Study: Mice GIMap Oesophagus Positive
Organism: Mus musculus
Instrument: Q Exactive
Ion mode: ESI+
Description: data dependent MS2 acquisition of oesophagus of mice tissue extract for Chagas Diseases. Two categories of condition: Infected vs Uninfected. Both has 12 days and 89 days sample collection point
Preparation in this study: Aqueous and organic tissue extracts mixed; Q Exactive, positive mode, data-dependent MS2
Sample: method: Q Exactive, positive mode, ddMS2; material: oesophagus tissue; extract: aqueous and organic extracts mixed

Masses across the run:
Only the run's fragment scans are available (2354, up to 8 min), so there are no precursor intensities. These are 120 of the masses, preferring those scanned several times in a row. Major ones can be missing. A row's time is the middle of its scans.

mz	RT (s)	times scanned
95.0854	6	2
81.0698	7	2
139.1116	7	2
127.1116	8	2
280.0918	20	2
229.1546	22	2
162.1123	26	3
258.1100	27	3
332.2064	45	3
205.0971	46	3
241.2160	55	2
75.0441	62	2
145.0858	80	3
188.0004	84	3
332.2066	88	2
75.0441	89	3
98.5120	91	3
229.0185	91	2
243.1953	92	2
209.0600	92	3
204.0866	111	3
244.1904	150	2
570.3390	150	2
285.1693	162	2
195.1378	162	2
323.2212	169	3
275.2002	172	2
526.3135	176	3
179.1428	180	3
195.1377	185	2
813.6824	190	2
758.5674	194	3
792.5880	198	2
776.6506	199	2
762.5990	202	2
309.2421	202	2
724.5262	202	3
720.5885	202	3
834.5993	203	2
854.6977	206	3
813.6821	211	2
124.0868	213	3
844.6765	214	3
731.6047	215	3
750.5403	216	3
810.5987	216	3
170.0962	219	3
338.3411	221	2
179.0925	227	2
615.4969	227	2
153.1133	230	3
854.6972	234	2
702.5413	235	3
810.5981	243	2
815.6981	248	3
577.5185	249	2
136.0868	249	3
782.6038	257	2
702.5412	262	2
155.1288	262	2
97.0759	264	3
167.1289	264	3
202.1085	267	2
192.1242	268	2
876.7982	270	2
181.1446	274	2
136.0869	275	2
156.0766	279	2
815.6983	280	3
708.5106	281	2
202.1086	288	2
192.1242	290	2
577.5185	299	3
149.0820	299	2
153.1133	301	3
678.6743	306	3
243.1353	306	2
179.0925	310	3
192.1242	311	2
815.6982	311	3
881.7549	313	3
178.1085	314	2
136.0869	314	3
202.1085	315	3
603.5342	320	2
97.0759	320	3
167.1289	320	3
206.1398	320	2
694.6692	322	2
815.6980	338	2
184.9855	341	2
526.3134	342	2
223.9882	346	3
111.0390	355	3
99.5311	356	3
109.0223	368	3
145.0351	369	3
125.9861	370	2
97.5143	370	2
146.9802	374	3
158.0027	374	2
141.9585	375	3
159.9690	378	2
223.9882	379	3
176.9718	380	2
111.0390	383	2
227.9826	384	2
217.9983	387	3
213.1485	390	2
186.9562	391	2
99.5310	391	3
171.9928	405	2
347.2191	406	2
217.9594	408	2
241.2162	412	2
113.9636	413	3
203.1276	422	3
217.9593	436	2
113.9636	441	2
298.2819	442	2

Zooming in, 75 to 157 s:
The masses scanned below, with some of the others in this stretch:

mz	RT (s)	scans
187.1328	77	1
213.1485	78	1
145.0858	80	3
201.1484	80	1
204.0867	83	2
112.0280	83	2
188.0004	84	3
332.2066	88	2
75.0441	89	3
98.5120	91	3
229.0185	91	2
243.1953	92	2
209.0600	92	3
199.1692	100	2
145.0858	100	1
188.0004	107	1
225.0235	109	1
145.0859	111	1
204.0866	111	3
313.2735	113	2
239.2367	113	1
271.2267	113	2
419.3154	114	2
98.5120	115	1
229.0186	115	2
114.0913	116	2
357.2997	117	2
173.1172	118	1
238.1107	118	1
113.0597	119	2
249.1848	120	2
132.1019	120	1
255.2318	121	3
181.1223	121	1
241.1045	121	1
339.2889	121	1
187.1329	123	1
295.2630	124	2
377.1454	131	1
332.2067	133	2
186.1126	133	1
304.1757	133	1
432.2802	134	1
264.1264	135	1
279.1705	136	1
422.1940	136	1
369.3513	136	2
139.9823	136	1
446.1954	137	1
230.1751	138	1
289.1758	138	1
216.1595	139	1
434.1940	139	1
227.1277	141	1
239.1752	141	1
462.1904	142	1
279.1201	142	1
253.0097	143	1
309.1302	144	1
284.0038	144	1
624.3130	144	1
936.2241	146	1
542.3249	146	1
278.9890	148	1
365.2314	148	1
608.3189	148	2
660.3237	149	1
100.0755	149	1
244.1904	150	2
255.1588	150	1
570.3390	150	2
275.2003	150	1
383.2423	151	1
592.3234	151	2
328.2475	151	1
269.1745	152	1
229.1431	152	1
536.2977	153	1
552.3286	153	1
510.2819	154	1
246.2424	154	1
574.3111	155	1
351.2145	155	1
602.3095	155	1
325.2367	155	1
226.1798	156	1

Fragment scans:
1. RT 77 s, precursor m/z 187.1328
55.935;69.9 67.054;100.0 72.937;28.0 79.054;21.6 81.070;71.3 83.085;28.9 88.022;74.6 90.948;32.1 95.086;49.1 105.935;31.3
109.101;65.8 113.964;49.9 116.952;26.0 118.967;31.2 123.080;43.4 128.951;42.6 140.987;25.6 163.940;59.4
The ion is C10H19O3+. A better scan would help confirm this.

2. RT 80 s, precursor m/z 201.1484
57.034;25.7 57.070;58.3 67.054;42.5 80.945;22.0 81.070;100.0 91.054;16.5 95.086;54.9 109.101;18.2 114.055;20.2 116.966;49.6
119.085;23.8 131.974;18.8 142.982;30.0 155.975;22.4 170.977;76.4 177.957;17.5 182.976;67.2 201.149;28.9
Ion formula probably C11H21O3+. The call may need more than this one scan.
Peaks:
201.149 = C11H21O3+ (precursor)
119.085 = C9H11+
109.101 = C8H13+ loss of C3H8O3
95.086 = C7H11+ loss of C4H10O3
91.054 = C7H7+
81.070 = C6H9+ loss of C5H12O3
67.054 = C5H7+ loss of C6H14O3
57.070 = C4H9+ loss of C7H12O3
57.034 = C3H5O+ loss of C8H16O2

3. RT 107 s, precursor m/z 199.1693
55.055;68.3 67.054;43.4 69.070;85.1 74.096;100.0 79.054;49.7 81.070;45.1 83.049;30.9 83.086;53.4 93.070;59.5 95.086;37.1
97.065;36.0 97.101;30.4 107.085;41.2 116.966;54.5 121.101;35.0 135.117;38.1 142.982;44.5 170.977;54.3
Likely formula C12H22O2 ([M+H]+, ion C12H23O2+).
Peaks:
135.117 = C10H15+
107.085 = C8H11+
97.101 = C7H13+ loss of C5H10O2
97.065 = C6H9O+ loss of C6H14O
95.086 = C7H11+ loss of C5H12O2
93.070 = C7H9+
83.086 = C6H11+ loss of C6H12O2
83.049 = C5H7O+ loss of C7H16O
81.070 = C6H9+ loss of C6H14O2
79.054 = C6H7+
69.070 = C5H9+ loss of C7H14O2
67.054 = C5H7+ loss of C7H16O2
55.055 = C4H7+ loss of C8H16O2

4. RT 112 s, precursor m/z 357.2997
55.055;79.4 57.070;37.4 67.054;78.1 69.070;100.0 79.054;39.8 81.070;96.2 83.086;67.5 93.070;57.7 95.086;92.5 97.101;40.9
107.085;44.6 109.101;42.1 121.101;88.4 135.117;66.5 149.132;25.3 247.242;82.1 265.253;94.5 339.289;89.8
Lipid MG 18:1 (C21H40O4, [M+H]+); chains and positions are not fixed.
Peaks:
339.289 = C21H39O3+ loss of H2O
265.253 = C18H33O+ loss of C3H8O3
247.242 = C18H31+
149.132 = C11H17+
135.117 = C10H15+
109.101 = C8H13+
107.085 = C8H11+
97.101 = C7H13+
95.086 = C7H11+
93.070 = C7H9+
83.086 = C6H11+
81.070 = C6H9+
79.054 = C6H7+
69.070 = C5H9+
67.054 = C5H7+
57.070 = C4H9+
55.055 = C4H7+

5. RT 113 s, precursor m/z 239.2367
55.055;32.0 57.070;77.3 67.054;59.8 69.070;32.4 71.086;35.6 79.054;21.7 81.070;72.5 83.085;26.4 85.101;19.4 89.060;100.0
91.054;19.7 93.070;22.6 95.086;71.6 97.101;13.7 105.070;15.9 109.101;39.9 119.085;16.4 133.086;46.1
The ion is C16H31O+.
Peaks:
109.101 = C8H13+ loss of C8H18O
97.101 = C7H13+ loss of C9H18O
95.086 = C7H11+ loss of C9H20O
93.070 = C7H9+
85.101 = C6H13+ loss of C10H18O
83.085 = C6H11+ loss of C10H20O
81.070 = C6H9+ loss of C10H22O
79.054 = C6H7+
71.086 = C5H11+ loss of C11H20O
69.070 = C5H9+ loss of C11H22O
67.054 = C5H7+ loss of C11H24O
57.070 = C4H9+ loss of C12H22O
55.055 = C4H7+ loss of C12H24O
Possible structures for C16H30O [M+H]+ (probability):
hexadec-1-yn-3-ol, C#CC(O)CCCCCCCCCCCCC, p=0.06
hexadec-1-en-5-one, C=CCCC(=O)CCCCCCCCCCC, p=0.04
other, p=0.90

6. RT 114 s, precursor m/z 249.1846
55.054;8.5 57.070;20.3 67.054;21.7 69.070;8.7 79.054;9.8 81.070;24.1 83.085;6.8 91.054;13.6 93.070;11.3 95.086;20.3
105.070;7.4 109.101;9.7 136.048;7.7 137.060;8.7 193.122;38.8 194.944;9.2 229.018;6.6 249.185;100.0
Likely formula C16H24O2 ([M+H]+, ion C16H25O2+).
Peaks:
249.185 = C16H25O2+ (precursor)
193.122 = C12H17O2+ loss of C4H8
137.060 = C8H9O2+ loss of C8H16
109.101 = C8H13+ loss of C8H12O2
105.070 = C8H9+ loss of C8H16O2
95.086 = C7H11+ loss of C9H14O2
93.070 = C7H9+ loss of C9H16O2
91.054 = C7H7+ loss of C9H18O2
83.085 = C6H11+ loss of C10H14O2
81.070 = C6H9+ loss of C10H16O2
79.054 = C6H7+ loss of C10H18O2
69.070 = C5H9+ loss of C11H16O2
67.054 = C5H7+ loss of C11H18O2
57.070 = C4H9+ loss of C12H16O2
55.054 = C4H7+ loss of C12H18O2
Possible structures for C16H24O2 [M+H]+ (probability):
3',5'-Bis(tert-butyl)-4'-hydroxyacetophenone, CC(=O)c1cc(C(C)(C)C)c(O)c(C(C)(C)C)c1, p=0.14
1-(3,5-ditert-butyl-2-hydroxyphenyl)ethanone, CC(=O)c1cc(C(C)(C)C)cc(C(C)(C)C)c1O, p=0.05
other, p=0.81

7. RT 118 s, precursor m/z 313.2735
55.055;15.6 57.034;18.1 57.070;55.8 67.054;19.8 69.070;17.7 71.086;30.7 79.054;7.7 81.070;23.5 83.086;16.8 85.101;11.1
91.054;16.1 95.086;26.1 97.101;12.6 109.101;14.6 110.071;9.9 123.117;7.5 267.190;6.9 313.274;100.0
The ion is C19H37O3+.
Peaks:
313.274 = C19H37O3+ (precursor)
123.117 = C9H15+ loss of C10H22O3
109.101 = C8H13+
97.101 = C7H13+
95.086 = C7H11+
91.054 = C7H7+
85.101 = C6H13+
83.086 = C6H11+
81.070 = C6H9+
79.054 = C6H7+
71.086 = C5H11+
69.070 = C5H9+
67.054 = C5H7+
57.070 = C4H9+
57.034 = C3H5O+
55.055 = C4H7+

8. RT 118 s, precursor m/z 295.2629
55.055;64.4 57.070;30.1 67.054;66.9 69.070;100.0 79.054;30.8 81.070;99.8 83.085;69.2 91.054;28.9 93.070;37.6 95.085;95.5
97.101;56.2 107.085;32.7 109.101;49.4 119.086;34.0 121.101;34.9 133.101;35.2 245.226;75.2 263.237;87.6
FA 18:1;O methyl ester, C19H36O3, [M+H-H2O]+ (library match).
Peaks:
263.237 = C18H31O+ loss of CH4O
245.226 = C18H29+
133.101 = C10H13+
119.086 = C9H11+
109.101 = C8H13+ loss of C11H22O2
107.085 = C8H11+ loss of C11H24O2
97.101 = C7H13+ loss of C12H22O2
95.085 = C7H11+
93.070 = C7H9+
91.054 = C7H7+
83.085 = C6H11+
81.070 = C6H9+
79.054 = C6H7+
69.070 = C5H9+
67.054 = C5H7+
57.070 = C4H9+
55.055 = C4H7+

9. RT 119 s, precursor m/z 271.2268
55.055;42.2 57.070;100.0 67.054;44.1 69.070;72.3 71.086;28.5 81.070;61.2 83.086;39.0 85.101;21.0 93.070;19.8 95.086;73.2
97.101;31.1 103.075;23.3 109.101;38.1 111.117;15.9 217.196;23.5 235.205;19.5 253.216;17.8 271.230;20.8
Level 3: related to FA 14:1, with +C2H4O (+44.0262 Da). 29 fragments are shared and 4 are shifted. So [M+H]+ of C16H30O3. Treat the relationship as a lead only.
Peaks:
253.216 = C16H29O2+ loss of H2O
235.205 = C16H27O+ loss of 2 H2O
111.117 = C8H15+ loss of C8H16O3
109.101 = C8H13+ loss of C8H18O3
103.075 = C5H11O2+ loss of C11H20O
97.101 = C7H13+ loss of C9H18O3
95.086 = C7H11+ loss of C9H20O3
93.070 = C7H9+
85.101 = C6H13+ loss of C10H18O3
83.086 = C6H11+ loss of C10H20O3
81.070 = C6H9+ loss of C10H22O3
71.086 = C5H11+
69.070 = C5H9+
67.054 = C5H7+
57.070 = C4H9+
55.055 = C4H7+

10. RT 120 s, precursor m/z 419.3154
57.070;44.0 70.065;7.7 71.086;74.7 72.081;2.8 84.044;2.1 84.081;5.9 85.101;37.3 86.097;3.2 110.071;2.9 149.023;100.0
The ion is best explained as C26H43O4+.
Peaks:
149.023 = C8H5O3+
85.101 = C6H13+
71.086 = C5H11+
57.070 = C4H9+

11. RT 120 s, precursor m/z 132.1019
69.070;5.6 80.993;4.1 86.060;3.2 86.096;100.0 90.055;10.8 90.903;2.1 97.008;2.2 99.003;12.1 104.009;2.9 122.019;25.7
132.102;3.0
Likely formula C6H13NO2 ([M+H]+, ion C6H14NO2+). Likely class: Carboxylic acids and derivatives.
Peaks:
132.102 = C6H14NO2+ (precursor)
90.055 = C3H8NO2+ loss of C3H6
86.096 = C5H12N+ loss of CH2O2
69.070 = C5H9+ loss of CH5NO2
Possible structures for C6H13NO2 [M+H]+ (probability):
Leucine, CC(C)CC(N)C(=O)O, p=0.21
Isoleucine, CCC(C)C(N)C(=O)O, p=0.13
Norleucine, CCCCC(N)C(=O)O, p=0.03
other, p=0.63

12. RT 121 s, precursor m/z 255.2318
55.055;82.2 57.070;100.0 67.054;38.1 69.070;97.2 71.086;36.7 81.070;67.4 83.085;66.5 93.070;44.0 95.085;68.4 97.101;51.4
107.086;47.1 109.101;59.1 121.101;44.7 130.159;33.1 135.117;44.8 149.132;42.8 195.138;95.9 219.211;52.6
The ion is C16H31O2+. Likely class: Fatty Acyls.
Peaks:
219.211 = C16H27+ loss of 2 H2O
135.117 = C10H15+
109.101 = C8H13+ loss of C8H18O2
107.086 = C8H11+
97.101 = C7H13+ loss of C9H18O2
95.085 = C7H11+ loss of C9H20O2
93.070 = C7H9+
83.085 = C6H11+ loss of C10H20O2
81.070 = C6H9+ loss of C10H22O2
71.086 = C5H11+ loss of C11H20O2
69.070 = C5H9+ loss of C11H22O2
67.054 = C5H7+ loss of C11H24O2
57.070 = C4H9+ loss of C12H22O2
55.055 = C4H7+

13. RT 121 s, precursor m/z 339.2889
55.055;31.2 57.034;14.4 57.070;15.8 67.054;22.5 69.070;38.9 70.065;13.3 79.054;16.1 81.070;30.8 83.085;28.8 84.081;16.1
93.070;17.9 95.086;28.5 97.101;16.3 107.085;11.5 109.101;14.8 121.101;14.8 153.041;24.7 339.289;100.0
Level 4: C21H39O3+.
Peaks:
339.289 = C21H39O3+ (precursor)
109.101 = C8H13+
107.085 = C8H11+
97.101 = C7H13+
95.086 = C7H11+
93.070 = C7H9+
83.085 = C6H11+
81.070 = C6H9+
79.054 = C6H7+
69.070 = C5H9+
67.054 = C5H7+
57.070 = C4H9+
57.034 = C3H5O+
55.055 = C4H7+

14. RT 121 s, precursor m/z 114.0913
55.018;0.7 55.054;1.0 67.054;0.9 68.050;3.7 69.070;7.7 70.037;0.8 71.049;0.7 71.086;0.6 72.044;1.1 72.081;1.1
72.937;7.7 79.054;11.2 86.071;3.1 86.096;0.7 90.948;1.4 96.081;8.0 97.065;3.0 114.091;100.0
Likely formula C6H11NO ([M+H]+, ion C6H12NO+).
Peaks:
114.091 = C6H12NO+ (precursor)
97.065 = C6H9O+ loss of NH3
96.081 = C6H10N+ loss of H2O
86.096 = C5H12N+ loss of CO
79.054 = C6H7+ loss of H2O + NH3
72.081 = C4H10N+ loss of C2H2O
72.044 = C3H6NO+ loss of C3H6
71.086 = C5H11+ loss of HNCO
71.049 = C4H7O+ loss of C2H5N
69.070 = C5H9+ loss of CH3NO
68.050 = C4H6N+ loss of C2H6O
67.054 = C5H7+ loss of CH5NO
55.054 = C4H7+ loss of C2H5NO
55.018 = C3H3O+ loss of C3H9N
Possible structures (probability):
Caprolactam, OC1=NCCCCC1 as [M+H]+, p=0.36
Aminocaproic acid, NCCCCCC(=O)O as [M+H-H2O]+, p=0.04
other, p=0.60

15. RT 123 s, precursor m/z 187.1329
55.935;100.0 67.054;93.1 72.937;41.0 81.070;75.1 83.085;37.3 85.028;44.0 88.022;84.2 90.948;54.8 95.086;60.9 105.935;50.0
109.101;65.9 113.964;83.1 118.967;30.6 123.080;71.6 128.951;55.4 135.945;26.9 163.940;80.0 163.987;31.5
Low-mass fragments fit 109.101 C8H13+, 95.086 C7H11+, 85.028 C4H5O2+, 83.085 C6H11+, 81.070 C6H9+, 67.054 C5H7+.

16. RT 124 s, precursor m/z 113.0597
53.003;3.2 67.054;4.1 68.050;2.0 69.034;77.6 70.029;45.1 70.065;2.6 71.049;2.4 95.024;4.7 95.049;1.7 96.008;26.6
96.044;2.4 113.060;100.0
The ion is C6H9O2+.
Peaks:
113.060 = C6H9O2+ (precursor)
69.034 = C4H5O+ loss of C2H4O
67.054 = C5H7+ loss of CH2O2
53.003 = C3HO+ loss of C3H8O
Possible structures for C6H10O3 [M+H-H2O]+ (probability):
(Hydroxyethyl)methacrylate, C=C(C)C(=O)OCCO, p=0.30
other, p=0.70

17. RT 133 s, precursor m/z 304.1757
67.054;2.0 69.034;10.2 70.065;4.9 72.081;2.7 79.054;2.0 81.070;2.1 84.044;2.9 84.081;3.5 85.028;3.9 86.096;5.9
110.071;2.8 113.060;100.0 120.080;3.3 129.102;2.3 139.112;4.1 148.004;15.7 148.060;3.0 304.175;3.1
Likely formula C14H22O6 ([M+NH4]+, ion C14H26NO6+).
Peaks:
304.175 = C14H26NO6+ (precursor)
139.112 = C9H15O+ loss of C5H11NO5
113.060 = C6H9O2+ loss of C8H17NO4
69.034 = C4H5O+
Possible structures for C14H22O6 [M+NH4]+ (probability):
C=C(C)C(=O)OCCOCCOCCOC(=O)C(=C)C, p=0.59
other, p=0.41

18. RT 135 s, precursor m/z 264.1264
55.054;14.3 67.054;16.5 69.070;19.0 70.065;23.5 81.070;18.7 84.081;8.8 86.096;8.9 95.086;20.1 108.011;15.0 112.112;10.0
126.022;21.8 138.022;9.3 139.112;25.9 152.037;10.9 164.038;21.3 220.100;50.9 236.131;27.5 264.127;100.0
Likely formula C11H21NO4S ([M+H]+, ion C11H22NO4S+).
Peaks:
264.127 = C11H22NO4S+ (precursor)
236.131 = C10H22NO3S+ loss of CO
220.100 = C9H18NO3S+ loss of C2H4O
164.038 = C5H10NO3S+ loss of C6H12O
152.037 = C4H10NO3S+ loss of C7H12O
139.112 = C9H15O+ loss of C2H7NO3S
138.022 = C3H8NO3S+ loss of C8H14O
126.022 = C2H8NO3S+ loss of C9H14O
112.112 = C7H14N+ loss of C4H8O4S
108.011 = C2H6NO2S+ loss of C9H16O2
95.086 = C7H11+ loss of C4H11NO4S
86.096 = C5H12N+ loss of C6H10O4S
84.081 = C5H10N+ loss of C6H12O4S
81.070 = C6H9+ loss of C5H13NO4S
70.065 = C4H8N+ loss of C7H14O4S
69.070 = C5H9+ loss of C6H13NO4S
67.054 = C5H7+ loss of C6H15NO4S
55.054 = C4H7+

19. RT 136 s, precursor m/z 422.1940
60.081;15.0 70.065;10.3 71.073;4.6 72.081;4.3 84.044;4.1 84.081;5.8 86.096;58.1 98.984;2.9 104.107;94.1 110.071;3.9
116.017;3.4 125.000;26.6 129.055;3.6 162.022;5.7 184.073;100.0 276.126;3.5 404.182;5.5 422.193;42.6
Low-mass fragments fit 104.107 C5H14NO+, 86.096 C5H12N+, 84.081 C5H10N+, 70.065 C4H8N+, 60.081 C3H10N+.

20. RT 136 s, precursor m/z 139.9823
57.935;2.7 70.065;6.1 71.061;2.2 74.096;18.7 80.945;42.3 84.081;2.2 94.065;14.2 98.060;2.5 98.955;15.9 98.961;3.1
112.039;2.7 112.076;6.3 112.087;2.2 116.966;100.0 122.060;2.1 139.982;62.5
Reads as inorganic or metal-containing ion.

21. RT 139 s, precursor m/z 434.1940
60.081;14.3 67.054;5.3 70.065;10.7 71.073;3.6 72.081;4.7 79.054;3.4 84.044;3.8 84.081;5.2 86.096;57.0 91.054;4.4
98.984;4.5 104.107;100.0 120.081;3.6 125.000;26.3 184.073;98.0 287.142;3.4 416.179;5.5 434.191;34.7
Low-mass fragments fit 104.107 C5H14NO+, 86.096 C5H12N+, 84.081 C5H10N+, 70.065 C4H8N+, 67.054 C5H7+, 60.081 C3H10N+.

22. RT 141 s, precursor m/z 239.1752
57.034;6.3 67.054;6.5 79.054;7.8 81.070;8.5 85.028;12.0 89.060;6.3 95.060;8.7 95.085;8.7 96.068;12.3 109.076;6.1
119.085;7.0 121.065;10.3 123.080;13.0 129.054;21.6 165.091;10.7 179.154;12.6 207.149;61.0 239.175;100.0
Ion formula probably C13H23N2O2+. This ion alone may not settle the call.
Peaks:
239.175 = C13H23N2O2+ (precursor)
207.149 = C12H19N2O+ loss of CH4O
179.154 = C11H19N2+ loss of C2H4O2
165.091 = C10H13O2+ loss of C3H10N2
123.080 = C8H11O+ loss of C5H12N2O
121.065 = C8H9O+ loss of C5H14N2O
119.085 = C9H11+ loss of C4H12N2O2
109.076 = C6H9N2+ loss of C7H14O2
95.085 = C7H11+ loss of C6H12N2O2
95.060 = C5H7N2+ loss of C8H16O2
85.028 = C4H5O2+ loss of C9H18N2
81.070 = C6H9+ loss of C7H14N2O2
79.054 = C6H7+ loss of C7H16N2O2
67.054 = C5H7+ loss of C8H16N2O2
57.034 = C3H5O+ loss of C10H18N2O

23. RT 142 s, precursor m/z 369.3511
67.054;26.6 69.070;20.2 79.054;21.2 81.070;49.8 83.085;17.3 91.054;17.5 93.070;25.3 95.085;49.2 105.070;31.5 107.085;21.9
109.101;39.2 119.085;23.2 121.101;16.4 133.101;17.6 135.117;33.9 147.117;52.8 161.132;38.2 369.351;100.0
The ion is best explained as C27H45+.
Peaks:
369.351 = C27H45+ (precursor)
161.132 = C12H17+
147.117 = C11H15+
135.117 = C10H15+
133.101 = C10H13+
119.085 = C9H11+
109.101 = C8H13+
107.085 = C8H11+
105.070 = C8H9+
95.085 = C7H11+
93.070 = C7H9+
91.054 = C7H7+
83.085 = C6H11+
81.070 = C6H9+
79.054 = C6H7+
69.070 = C5H9+
67.054 = C5H7+

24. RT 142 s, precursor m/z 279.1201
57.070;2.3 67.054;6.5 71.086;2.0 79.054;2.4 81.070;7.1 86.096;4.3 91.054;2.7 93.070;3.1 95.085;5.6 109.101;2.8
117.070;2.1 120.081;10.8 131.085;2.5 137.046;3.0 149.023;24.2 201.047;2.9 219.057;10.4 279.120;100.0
Low-mass fragments fit 137.046 C5H5N4O+, 120.081 C8H10N+, 117.070 C9H9+, 109.101 C8H13+, 95.085 C7H11+, 93.070 C7H9+, 91.054 C7H7+, 86.096 C5H12N+, 81.070 C6H9+, 79.054 C6H7+, 71.086 C5H11+, 67.054 C5H7+, 57.070 C4H9+.

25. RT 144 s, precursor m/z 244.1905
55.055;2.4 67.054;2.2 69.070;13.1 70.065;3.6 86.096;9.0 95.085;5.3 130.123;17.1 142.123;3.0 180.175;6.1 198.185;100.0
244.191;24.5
Likely formula C13H25NO3 ([M+H]+, ion C13H26NO3+).
Peaks:
244.191 = C13H26NO3+ (precursor)
198.185 = C12H24NO+ loss of CH2O2
180.175 = C12H22N+ loss of CH2O2 + H2O
130.123 = C7H16NO+ loss of C6H10O2
95.085 = C7H11+ loss of C6H15NO3
86.096 = C5H12N+ loss of C8H14O3
69.070 = C5H9+ loss of C8H17NO3

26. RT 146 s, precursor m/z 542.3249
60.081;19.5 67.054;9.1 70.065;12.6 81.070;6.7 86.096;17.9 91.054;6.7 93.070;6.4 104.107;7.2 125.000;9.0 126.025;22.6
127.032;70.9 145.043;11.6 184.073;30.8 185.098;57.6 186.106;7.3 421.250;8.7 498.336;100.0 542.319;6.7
Lipid: LPC 20:5 (C28H48NO7P, [M+H]+).
Peaks:
542.319 = C28H49NO7P+ (precursor)
498.336 = C27H49NO5P+ loss of CO2
421.250 = C24H38O4P+ loss of C4H11NO3
184.073 = C5H15NO4P+
125.000 = C2H6O4P+
104.107 = C5H14NO+
93.070 = C7H9+
91.054 = C7H7+
86.096 = C5H12N+
81.070 = C6H9+
70.065 = C4H8N+
67.054 = C5H7+
60.081 = C3H10N+

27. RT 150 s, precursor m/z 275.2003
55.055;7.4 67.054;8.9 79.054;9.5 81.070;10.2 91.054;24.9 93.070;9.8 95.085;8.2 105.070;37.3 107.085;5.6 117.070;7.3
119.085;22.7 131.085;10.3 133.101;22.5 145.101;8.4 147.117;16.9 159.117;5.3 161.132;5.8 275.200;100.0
The ion is C18H27O2+.
Peaks:
275.200 = C18H27O2+ (precursor)
161.132 = C12H17+ loss of C6H10O2
159.117 = C12H15+ loss of C6H12O2
147.117 = C11H15+ loss of C7H12O2
145.101 = C11H13+ loss of C7H14O2
133.101 = C10H13+ loss of C8H14O2
131.085 = C10H11+ loss of C8H16O2
119.085 = C9H11+ loss of C9H16O2
117.070 = C9H9+ loss of C9H18O2
107.085 = C8H11+ loss of C10H16O2
105.070 = C8H9+ loss of C10H18O2
95.085 = C7H11+ loss of C11H16O2
93.070 = C7H9+ loss of C11H18O2
91.054 = C7H7+ loss of C11H20O2
81.070 = C6H9+ loss of C12H18O2
79.054 = C6H7+ loss of C12H20O2
67.054 = C5H7+
55.055 = C4H7+

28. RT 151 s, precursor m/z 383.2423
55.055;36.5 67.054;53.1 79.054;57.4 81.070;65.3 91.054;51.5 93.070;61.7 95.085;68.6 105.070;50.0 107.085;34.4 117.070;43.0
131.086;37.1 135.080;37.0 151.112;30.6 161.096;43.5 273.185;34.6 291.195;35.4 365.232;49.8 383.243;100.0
Likely formula C21H34O6 ([M+H]+, ion C21H35O6+).
Peaks:
383.243 = C21H35O6+ (precursor)
365.232 = C21H33O5+ loss of H2O
291.195 = C18H27O3+ loss of C3H8O3
273.185 = C18H25O2+
161.096 = C11H13O+
151.112 = C10H15O+
135.080 = C9H11O+
131.086 = C10H11+
117.070 = C9H9+
107.085 = C8H11+
105.070 = C8H9+
95.085 = C7H11+
93.070 = C7H9+
91.054 = C7H7+
81.070 = C6H9+
79.054 = C6H7+
67.054 = C5H7+
55.055 = C4H7+

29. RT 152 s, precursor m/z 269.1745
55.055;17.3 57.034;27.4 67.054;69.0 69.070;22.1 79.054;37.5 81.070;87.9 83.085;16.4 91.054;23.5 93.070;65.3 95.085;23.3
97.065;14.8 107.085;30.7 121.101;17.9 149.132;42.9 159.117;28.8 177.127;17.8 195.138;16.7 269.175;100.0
The ion is C15H25O4+.
Peaks:
269.175 = C15H25O4+ (precursor)
195.138 = C12H19O2+ loss of C3H6O2
177.127 = C12H17O+ loss of C3H8O3
159.117 = C12H15+
149.132 = C11H17+ loss of C4H8O4
107.085 = C8H11+ loss of C7H14O4
97.065 = C6H9O+ loss of C9H16O3
95.085 = C7H11+ loss of C8H14O4
93.070 = C7H9+ loss of C8H16O4
91.054 = C7H7+ loss of C8H18O4
83.085 = C6H11+ loss of C9H14O4
81.070 = C6H9+ loss of C9H16O4
79.054 = C6H7+ loss of C9H18O4
69.070 = C5H9+
67.054 = C5H7+
57.034 = C3H5O+
55.055 = C4H7+

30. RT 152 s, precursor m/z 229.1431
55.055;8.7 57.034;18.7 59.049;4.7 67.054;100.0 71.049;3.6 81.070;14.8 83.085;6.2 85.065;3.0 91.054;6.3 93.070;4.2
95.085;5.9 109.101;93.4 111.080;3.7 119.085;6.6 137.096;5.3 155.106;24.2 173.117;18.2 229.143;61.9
The ion is C12H21O4+.
Peaks:
229.143 = C12H21O4+ (precursor)
173.117 = C9H17O3+ loss of C3H4O
155.106 = C9H15O2+ loss of C3H6O2
137.096 = C9H13O+ loss of C3H8O3
119.085 = C9H11+
109.101 = C8H13+ loss of C4H8O4
95.085 = C7H11+ loss of C5H10O4
93.070 = C7H9+ loss of C5H12O4
91.054 = C7H7+
83.085 = C6H11+ loss of C6H10O4
81.070 = C6H9+ loss of C6H12O4
67.054 = C5H7+ loss of C7H14O4
59.049 = C3H7O+ loss of C9H14O3
57.034 = C3H5O+ loss of C9H16O3
55.055 = C4H7+ loss of C8H14O4

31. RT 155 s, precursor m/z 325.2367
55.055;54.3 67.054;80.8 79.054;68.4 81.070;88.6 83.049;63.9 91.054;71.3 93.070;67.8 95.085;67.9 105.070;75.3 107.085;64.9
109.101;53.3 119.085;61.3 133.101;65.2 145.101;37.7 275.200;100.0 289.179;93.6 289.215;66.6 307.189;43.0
The ion is C19H33O4+.
Peaks:
289.215 = C19H29O2+ loss of 2 H2O
275.200 = C18H27O2+
145.101 = C11H13+
133.101 = C10H13+ loss of C9H20O4
119.085 = C9H11+
109.101 = C8H13+
107.085 = C8H11+
105.070 = C8H9+
95.085 = C7H11+
93.070 = C7H9+
91.054 = C7H7+
83.049 = C5H7O+
81.070 = C6H9+
79.054 = C6H7+
67.054 = C5H7+
55.055 = C4H7+

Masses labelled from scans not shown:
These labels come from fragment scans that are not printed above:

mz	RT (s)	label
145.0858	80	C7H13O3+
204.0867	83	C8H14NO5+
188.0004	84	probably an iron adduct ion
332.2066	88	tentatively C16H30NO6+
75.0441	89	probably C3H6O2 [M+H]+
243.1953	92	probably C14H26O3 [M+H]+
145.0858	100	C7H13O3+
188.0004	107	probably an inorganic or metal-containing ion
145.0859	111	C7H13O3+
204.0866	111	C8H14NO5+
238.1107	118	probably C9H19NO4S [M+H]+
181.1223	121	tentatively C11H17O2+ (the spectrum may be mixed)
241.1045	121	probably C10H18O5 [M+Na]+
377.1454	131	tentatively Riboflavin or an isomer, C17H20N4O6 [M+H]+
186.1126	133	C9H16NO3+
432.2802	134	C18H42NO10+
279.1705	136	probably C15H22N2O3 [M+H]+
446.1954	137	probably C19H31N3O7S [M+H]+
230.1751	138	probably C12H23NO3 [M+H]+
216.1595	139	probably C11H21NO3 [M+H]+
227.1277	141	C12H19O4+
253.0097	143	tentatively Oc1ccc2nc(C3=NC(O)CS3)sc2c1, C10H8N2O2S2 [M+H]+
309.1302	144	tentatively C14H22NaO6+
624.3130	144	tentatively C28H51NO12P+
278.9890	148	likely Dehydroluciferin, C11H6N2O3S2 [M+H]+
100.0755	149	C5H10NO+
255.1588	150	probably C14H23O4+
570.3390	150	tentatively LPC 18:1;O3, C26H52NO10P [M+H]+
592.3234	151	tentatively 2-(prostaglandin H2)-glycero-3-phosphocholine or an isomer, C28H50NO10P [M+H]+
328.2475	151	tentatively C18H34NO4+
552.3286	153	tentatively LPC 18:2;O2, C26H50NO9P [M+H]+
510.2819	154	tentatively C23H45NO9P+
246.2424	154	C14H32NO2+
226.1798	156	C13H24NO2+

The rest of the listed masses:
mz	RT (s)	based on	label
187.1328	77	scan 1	probably C10H19O3+
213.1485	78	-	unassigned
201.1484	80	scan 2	tentatively C11H21O3+
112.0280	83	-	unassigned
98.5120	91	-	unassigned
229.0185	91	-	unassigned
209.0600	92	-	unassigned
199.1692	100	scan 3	probably C12H22O2 [M+H]+
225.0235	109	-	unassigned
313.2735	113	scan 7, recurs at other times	C19H37O3+ (perhaps background, or a peak's tail)
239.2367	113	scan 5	C16H31O+
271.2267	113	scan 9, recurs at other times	probably C16H30O3 [M+H]+ (perhaps background, or a peak's tail)
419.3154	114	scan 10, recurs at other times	C26H43O4+ (perhaps background, or a peak's tail)
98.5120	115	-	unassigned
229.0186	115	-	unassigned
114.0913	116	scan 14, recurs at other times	probably C6H11NO [M+H]+ (perhaps background, or a peak's tail)
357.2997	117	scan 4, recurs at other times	MG 18:1, C21H40O4 [M+H]+ (perhaps background, or a peak's tail)
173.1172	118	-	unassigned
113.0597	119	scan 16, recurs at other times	C6H9O2+ (perhaps background, or a peak's tail)
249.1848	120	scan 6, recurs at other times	probably C16H24O2 [M+H]+ (perhaps background, or a peak's tail)
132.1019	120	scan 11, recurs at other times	probably C6H13NO2 [M+H]+ (perhaps background, or a peak's tail)
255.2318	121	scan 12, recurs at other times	C16H31O2+ (perhaps background, or a peak's tail)
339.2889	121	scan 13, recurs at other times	C21H39O3+ (perhaps background, or a peak's tail)
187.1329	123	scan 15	unassigned
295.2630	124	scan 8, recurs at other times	putatively FA 18:1;O methyl ester, C19H36O3 [M+H-H2O]+ (perhaps background, or a peak's tail)
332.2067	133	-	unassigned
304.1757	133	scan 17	probably C14H22O6 [M+NH4]+
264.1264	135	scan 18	probably C11H21NO4S [M+H]+
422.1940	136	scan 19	unassigned
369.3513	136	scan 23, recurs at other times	C27H45+ (perhaps background, or a peak's tail)
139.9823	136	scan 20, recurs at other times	probably an inorganic or metal-containing ion (perhaps background, or a peak's tail)
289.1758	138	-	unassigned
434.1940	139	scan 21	unassigned
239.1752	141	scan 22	tentatively C13H23N2O2+
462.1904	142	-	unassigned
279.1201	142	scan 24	unassigned
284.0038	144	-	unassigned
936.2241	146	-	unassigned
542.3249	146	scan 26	LPC 20:5, C28H48NO7P [M+H]+
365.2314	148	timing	probably [M+H-H2O]+ of the molecule that gives 383.2423 (C21H34O6)
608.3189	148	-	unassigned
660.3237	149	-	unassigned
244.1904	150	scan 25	probably C13H25NO3 [M+H]+
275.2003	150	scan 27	C18H27O2+
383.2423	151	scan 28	probably C21H34O6 [M+H]+
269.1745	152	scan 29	C15H25O4+
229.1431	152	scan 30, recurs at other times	C12H21O4+ (perhaps background, or a peak's tail)
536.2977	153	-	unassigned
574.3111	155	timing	probably [M+Na]+ of the molecule that gives 552.3286 (tentatively LPC 18:2;O2)
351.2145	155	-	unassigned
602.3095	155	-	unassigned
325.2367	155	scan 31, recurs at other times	C19H33O4+ (perhaps background, or a peak's tail)

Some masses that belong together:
- At 151 s, 2 masses probably come from one molecule, C21H34O6: 383.2423 [M+H]+ and 365.2314 [M+H-H2O]+.
- At 153 s, 2 masses probably come from one molecule, tentatively LPC 18:2;O2 (C26H50NO9P): 552.3286 [M+H]+ and 574.3111 [M+Na]+.